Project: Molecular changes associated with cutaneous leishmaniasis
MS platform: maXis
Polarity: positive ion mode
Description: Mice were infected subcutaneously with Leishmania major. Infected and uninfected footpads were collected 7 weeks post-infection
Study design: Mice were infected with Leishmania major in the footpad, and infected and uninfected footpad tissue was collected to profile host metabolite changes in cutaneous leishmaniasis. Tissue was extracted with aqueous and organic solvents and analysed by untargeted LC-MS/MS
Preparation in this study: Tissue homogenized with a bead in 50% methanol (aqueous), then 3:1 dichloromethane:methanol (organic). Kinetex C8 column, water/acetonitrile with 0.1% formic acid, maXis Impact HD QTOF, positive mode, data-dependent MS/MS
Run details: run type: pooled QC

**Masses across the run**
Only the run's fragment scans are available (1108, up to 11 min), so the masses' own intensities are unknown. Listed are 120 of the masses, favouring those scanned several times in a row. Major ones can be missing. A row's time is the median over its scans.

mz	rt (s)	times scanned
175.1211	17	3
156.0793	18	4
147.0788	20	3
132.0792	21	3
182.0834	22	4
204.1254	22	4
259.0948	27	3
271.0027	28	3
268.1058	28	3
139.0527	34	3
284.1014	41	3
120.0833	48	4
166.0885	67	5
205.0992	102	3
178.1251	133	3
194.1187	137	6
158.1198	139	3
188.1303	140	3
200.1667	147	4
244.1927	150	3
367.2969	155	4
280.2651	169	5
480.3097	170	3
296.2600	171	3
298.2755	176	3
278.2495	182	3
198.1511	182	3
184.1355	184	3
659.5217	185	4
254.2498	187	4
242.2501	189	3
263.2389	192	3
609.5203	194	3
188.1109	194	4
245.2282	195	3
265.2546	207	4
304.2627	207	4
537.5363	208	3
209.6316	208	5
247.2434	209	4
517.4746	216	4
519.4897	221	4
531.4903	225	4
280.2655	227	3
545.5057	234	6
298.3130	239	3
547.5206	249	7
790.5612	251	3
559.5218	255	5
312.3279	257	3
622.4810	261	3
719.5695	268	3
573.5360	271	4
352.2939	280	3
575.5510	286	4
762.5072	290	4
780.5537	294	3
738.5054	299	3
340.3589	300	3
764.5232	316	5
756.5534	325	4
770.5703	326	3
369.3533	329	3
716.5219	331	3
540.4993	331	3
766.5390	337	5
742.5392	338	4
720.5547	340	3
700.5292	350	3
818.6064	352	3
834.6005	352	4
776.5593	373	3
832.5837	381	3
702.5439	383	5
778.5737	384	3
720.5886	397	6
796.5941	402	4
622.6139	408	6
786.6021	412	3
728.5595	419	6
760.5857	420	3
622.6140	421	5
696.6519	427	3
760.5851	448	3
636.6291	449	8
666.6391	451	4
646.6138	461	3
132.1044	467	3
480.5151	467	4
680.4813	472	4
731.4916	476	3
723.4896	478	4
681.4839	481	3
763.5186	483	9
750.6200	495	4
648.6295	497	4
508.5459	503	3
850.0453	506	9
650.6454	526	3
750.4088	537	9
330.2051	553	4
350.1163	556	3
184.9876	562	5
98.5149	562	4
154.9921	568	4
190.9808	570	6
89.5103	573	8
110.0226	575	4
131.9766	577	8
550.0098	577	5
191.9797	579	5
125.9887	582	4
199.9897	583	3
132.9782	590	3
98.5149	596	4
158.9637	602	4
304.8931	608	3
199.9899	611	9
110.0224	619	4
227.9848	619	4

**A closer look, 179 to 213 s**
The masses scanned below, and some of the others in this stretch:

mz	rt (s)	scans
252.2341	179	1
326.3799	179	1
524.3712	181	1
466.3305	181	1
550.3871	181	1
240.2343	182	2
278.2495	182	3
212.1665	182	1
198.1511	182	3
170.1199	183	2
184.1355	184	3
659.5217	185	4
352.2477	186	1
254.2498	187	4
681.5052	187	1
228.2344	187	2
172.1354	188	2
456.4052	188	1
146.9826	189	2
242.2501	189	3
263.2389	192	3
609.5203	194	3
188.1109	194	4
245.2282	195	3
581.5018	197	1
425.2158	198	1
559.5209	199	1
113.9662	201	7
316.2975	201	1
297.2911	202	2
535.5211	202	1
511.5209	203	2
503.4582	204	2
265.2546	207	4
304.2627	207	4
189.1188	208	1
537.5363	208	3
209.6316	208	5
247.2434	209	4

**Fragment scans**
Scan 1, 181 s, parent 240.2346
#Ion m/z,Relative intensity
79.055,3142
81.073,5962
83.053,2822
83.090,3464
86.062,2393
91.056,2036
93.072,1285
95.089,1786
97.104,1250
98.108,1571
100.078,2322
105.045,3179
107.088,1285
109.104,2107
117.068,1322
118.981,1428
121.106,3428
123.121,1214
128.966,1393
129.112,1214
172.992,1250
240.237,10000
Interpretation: No annotation.

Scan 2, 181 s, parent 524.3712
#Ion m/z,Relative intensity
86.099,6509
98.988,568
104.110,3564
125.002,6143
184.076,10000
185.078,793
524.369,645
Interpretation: The ion is C26H55NO7P+. A better scan would help confirm this. Estimated probability 0.97.
Fragment ions: m/z 184.076 C12H10NO+

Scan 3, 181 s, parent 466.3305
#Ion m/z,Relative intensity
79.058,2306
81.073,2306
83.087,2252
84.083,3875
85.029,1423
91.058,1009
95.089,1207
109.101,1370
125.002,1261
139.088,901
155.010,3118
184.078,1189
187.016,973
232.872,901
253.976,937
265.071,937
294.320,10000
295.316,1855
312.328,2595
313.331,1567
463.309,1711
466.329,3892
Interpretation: The ion is C23H49NO6P+.

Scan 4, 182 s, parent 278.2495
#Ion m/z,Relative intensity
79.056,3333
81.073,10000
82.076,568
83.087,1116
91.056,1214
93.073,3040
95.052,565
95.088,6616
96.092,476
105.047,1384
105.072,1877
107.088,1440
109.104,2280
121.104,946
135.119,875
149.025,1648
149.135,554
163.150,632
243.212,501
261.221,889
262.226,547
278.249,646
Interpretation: The ion is C18H32NO+. Some main peaks are unassigned, so the spectrum may be mixed.

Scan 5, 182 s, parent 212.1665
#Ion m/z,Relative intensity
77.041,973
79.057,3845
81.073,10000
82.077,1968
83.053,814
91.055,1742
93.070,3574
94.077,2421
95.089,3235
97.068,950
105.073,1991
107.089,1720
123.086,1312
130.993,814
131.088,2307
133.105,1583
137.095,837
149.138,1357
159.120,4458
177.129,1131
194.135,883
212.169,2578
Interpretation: Tentative composition C12H22NO2+. A better scan would help confirm this. Some main peaks are unassigned, so the spectrum may be mixed.

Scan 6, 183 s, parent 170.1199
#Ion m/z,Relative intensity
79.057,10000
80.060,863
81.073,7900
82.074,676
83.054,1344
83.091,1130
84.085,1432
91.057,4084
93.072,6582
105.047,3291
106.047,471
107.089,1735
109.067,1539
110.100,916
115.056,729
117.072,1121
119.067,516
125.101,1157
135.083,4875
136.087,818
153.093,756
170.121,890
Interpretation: Neutral losses: H2O + NH3 to 135.083, C3H9NO2 to 79.057.

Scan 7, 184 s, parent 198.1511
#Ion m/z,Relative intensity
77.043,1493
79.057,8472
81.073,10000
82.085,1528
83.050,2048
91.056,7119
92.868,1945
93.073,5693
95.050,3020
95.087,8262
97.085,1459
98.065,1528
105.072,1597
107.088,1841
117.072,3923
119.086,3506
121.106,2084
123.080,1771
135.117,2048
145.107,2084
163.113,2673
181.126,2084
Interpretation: Neutral losses: NH3 to 181.126, H2O + NH3 to 163.113, C3H9NO2 to 107.088.

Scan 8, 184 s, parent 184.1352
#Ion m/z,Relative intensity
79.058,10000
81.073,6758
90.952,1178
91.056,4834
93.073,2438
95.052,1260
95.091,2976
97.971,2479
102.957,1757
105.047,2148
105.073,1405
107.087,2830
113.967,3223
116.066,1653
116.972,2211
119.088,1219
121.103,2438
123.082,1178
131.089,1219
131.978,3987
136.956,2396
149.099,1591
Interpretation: Neutral losses: H2O + NH3 to 149.099.

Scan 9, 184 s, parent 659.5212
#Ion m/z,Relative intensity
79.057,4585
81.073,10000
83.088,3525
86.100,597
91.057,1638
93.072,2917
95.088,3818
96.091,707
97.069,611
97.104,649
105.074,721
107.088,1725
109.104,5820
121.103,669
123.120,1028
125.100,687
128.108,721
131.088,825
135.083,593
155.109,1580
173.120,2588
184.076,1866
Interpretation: No annotation.

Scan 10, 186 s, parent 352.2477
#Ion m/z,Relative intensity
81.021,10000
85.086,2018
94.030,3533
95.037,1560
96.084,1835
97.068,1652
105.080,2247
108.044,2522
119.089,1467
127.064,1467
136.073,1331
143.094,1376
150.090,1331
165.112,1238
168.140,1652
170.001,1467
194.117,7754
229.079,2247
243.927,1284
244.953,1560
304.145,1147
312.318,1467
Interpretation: Tentative composition C20H34NO4+. Estimated probability 0.66.
Fragment ions: m/z 194.117 C11H16NO2+ | m/z 168.140 C10H18NO+ | m/z 165.112 C7H17O4+ | m/z 108.044 C6H6NO+ | m/z 94.030 C5H4NO+

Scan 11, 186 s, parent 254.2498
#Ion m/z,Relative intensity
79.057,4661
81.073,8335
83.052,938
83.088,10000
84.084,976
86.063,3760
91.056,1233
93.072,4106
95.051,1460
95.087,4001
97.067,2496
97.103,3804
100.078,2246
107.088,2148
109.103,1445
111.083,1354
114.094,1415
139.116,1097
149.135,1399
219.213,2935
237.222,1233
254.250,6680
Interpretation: The ion is C16H32NO+. A better scan would help confirm this. Some main peaks are unassigned, so the spectrum may be mixed.

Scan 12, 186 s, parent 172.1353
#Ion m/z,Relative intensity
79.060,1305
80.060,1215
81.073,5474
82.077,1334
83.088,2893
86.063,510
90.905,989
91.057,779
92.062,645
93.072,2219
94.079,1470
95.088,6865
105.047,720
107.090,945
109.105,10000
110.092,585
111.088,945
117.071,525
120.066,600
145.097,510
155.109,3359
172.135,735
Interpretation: Neutral losses: NH3 to 155.109, C3H9NO2 to 81.073.

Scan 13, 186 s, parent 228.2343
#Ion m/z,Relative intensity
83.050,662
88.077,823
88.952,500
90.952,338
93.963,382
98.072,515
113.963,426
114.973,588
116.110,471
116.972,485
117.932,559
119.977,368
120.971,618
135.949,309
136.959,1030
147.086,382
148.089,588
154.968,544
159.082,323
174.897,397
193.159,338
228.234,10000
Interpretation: Tentative composition C14H30NO+. A better scan would help confirm this.

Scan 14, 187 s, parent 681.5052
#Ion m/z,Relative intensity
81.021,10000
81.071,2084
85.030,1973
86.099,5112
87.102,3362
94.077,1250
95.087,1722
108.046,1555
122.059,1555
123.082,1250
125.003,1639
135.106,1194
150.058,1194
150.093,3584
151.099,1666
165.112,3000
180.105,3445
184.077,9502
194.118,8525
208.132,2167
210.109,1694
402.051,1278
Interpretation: No annotation.

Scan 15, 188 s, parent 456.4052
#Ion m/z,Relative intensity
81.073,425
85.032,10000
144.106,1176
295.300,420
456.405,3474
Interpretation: Tentative composition C27H54NO4+. Some main peaks are unassigned, so the spectrum may be mixed.

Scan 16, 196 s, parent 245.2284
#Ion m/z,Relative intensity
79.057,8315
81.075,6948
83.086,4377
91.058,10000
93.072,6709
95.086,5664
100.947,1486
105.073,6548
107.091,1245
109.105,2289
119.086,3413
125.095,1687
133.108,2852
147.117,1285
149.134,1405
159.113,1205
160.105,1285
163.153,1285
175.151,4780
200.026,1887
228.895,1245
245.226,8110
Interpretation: Tentative composition C18H29+. This ion alone may not settle the call. Some main peaks are unassigned, so the spectrum may be mixed.

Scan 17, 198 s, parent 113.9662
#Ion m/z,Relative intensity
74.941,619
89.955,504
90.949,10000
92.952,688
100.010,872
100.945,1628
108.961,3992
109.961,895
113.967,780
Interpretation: Likely inorganic or metal-containing ion. A better scan would help confirm this. Estimated probability 0.64.

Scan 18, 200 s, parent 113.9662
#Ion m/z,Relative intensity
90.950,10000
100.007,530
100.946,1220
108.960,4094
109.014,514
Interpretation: Likely inorganic or metal-containing ion. A better scan would help confirm this. Estimated probability 0.74.

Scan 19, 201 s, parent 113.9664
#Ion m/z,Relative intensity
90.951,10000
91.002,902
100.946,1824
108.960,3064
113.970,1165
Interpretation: Probably not a sample metabolite as such: iron adduct ion, FeC2H4NO+. Estimated probability 0.96.

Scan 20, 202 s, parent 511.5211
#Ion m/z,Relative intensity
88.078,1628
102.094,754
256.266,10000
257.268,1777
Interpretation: The ion is C32H67N2O2+. A better scan would help confirm this. Estimated probability 0.98.
Fragment ions: m/z 256.266 C16H34NO+

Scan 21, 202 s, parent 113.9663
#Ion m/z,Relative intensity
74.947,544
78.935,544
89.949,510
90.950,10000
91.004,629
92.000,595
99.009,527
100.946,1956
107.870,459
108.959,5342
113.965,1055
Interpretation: Likely inorganic or metal-containing ion. A better scan would help confirm this. Estimated probability 0.69.

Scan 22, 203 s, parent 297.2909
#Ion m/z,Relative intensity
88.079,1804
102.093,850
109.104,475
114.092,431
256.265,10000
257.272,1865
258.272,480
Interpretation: Tentative composition C18H37N2O+. Estimated probability 0.86.
Fragment ions: m/z 256.265 C16H34NO+ loss of C2H3N | m/z 114.092 C6H12NO+ | m/z 102.093 C5H12NO+

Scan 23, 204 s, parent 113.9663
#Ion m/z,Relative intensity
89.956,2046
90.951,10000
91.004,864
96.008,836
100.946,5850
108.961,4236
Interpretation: Likely inorganic or metal-containing ion. A better scan would help confirm this. Estimated probability 0.72.

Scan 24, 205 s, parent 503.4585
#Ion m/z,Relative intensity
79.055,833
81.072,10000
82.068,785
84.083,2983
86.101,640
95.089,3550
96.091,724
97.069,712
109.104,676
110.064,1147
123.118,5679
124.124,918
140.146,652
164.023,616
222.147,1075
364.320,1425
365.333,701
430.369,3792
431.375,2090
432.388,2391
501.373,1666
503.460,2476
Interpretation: No annotation.

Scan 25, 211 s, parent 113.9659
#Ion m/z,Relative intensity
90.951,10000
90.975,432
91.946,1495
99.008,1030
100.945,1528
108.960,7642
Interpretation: Likely inorganic or metal-containing ion. A better scan would help confirm this. Estimated probability 0.73.

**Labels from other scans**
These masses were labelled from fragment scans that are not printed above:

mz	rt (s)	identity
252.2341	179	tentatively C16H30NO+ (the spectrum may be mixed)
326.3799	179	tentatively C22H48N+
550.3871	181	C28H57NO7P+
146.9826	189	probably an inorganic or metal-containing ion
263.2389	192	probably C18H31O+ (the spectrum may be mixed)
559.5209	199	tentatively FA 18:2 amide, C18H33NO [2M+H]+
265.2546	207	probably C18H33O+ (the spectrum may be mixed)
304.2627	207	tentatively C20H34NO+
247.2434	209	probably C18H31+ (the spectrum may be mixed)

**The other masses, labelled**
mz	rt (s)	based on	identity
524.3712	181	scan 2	probably C26H55NO7P+
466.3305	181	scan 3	probably C23H49NO6P+
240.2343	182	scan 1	unlabelled
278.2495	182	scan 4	probably C18H32NO+ (the spectrum may be mixed)
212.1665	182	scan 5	tentatively C12H22NO2+ (the spectrum may be mixed)
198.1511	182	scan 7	unlabelled
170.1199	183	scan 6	unlabelled
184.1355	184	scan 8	unlabelled
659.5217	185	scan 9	unlabelled
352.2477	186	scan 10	tentatively C20H34NO4+
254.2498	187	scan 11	probably C16H32NO+ (the spectrum may be mixed)
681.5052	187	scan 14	unlabelled
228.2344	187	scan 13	tentatively C14H30NO+
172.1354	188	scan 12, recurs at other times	unlabelled (perhaps background, or a peak's tail)
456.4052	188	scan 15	tentatively C27H54NO4+ (the spectrum may be mixed)
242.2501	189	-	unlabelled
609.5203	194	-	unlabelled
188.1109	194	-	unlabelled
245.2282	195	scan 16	tentatively C18H29+ (the spectrum may be mixed)
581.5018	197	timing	probably [2M+Na]+ of the molecule that gives 559.5209 (tentatively FA 18:2 amide)
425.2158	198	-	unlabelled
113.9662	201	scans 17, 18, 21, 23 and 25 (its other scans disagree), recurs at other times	probably an inorganic or metal-containing ion (perhaps background, or a peak's tail)
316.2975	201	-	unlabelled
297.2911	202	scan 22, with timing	probably [M+NH4]+ of the molecule that gives 559.5209 (tentatively FA 18:2 amide)
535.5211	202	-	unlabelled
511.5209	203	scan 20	probably C32H67N2O2+
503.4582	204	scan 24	unlabelled
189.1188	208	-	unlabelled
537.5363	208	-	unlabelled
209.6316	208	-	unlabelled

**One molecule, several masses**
- At 199 s, 3 masses probably come from one molecule, tentatively FA 18:2 amide (C18H33NO): 559.5209 [2M+H]+, 297.2911 [M+NH4]+ and 581.5018 [2M+Na]+.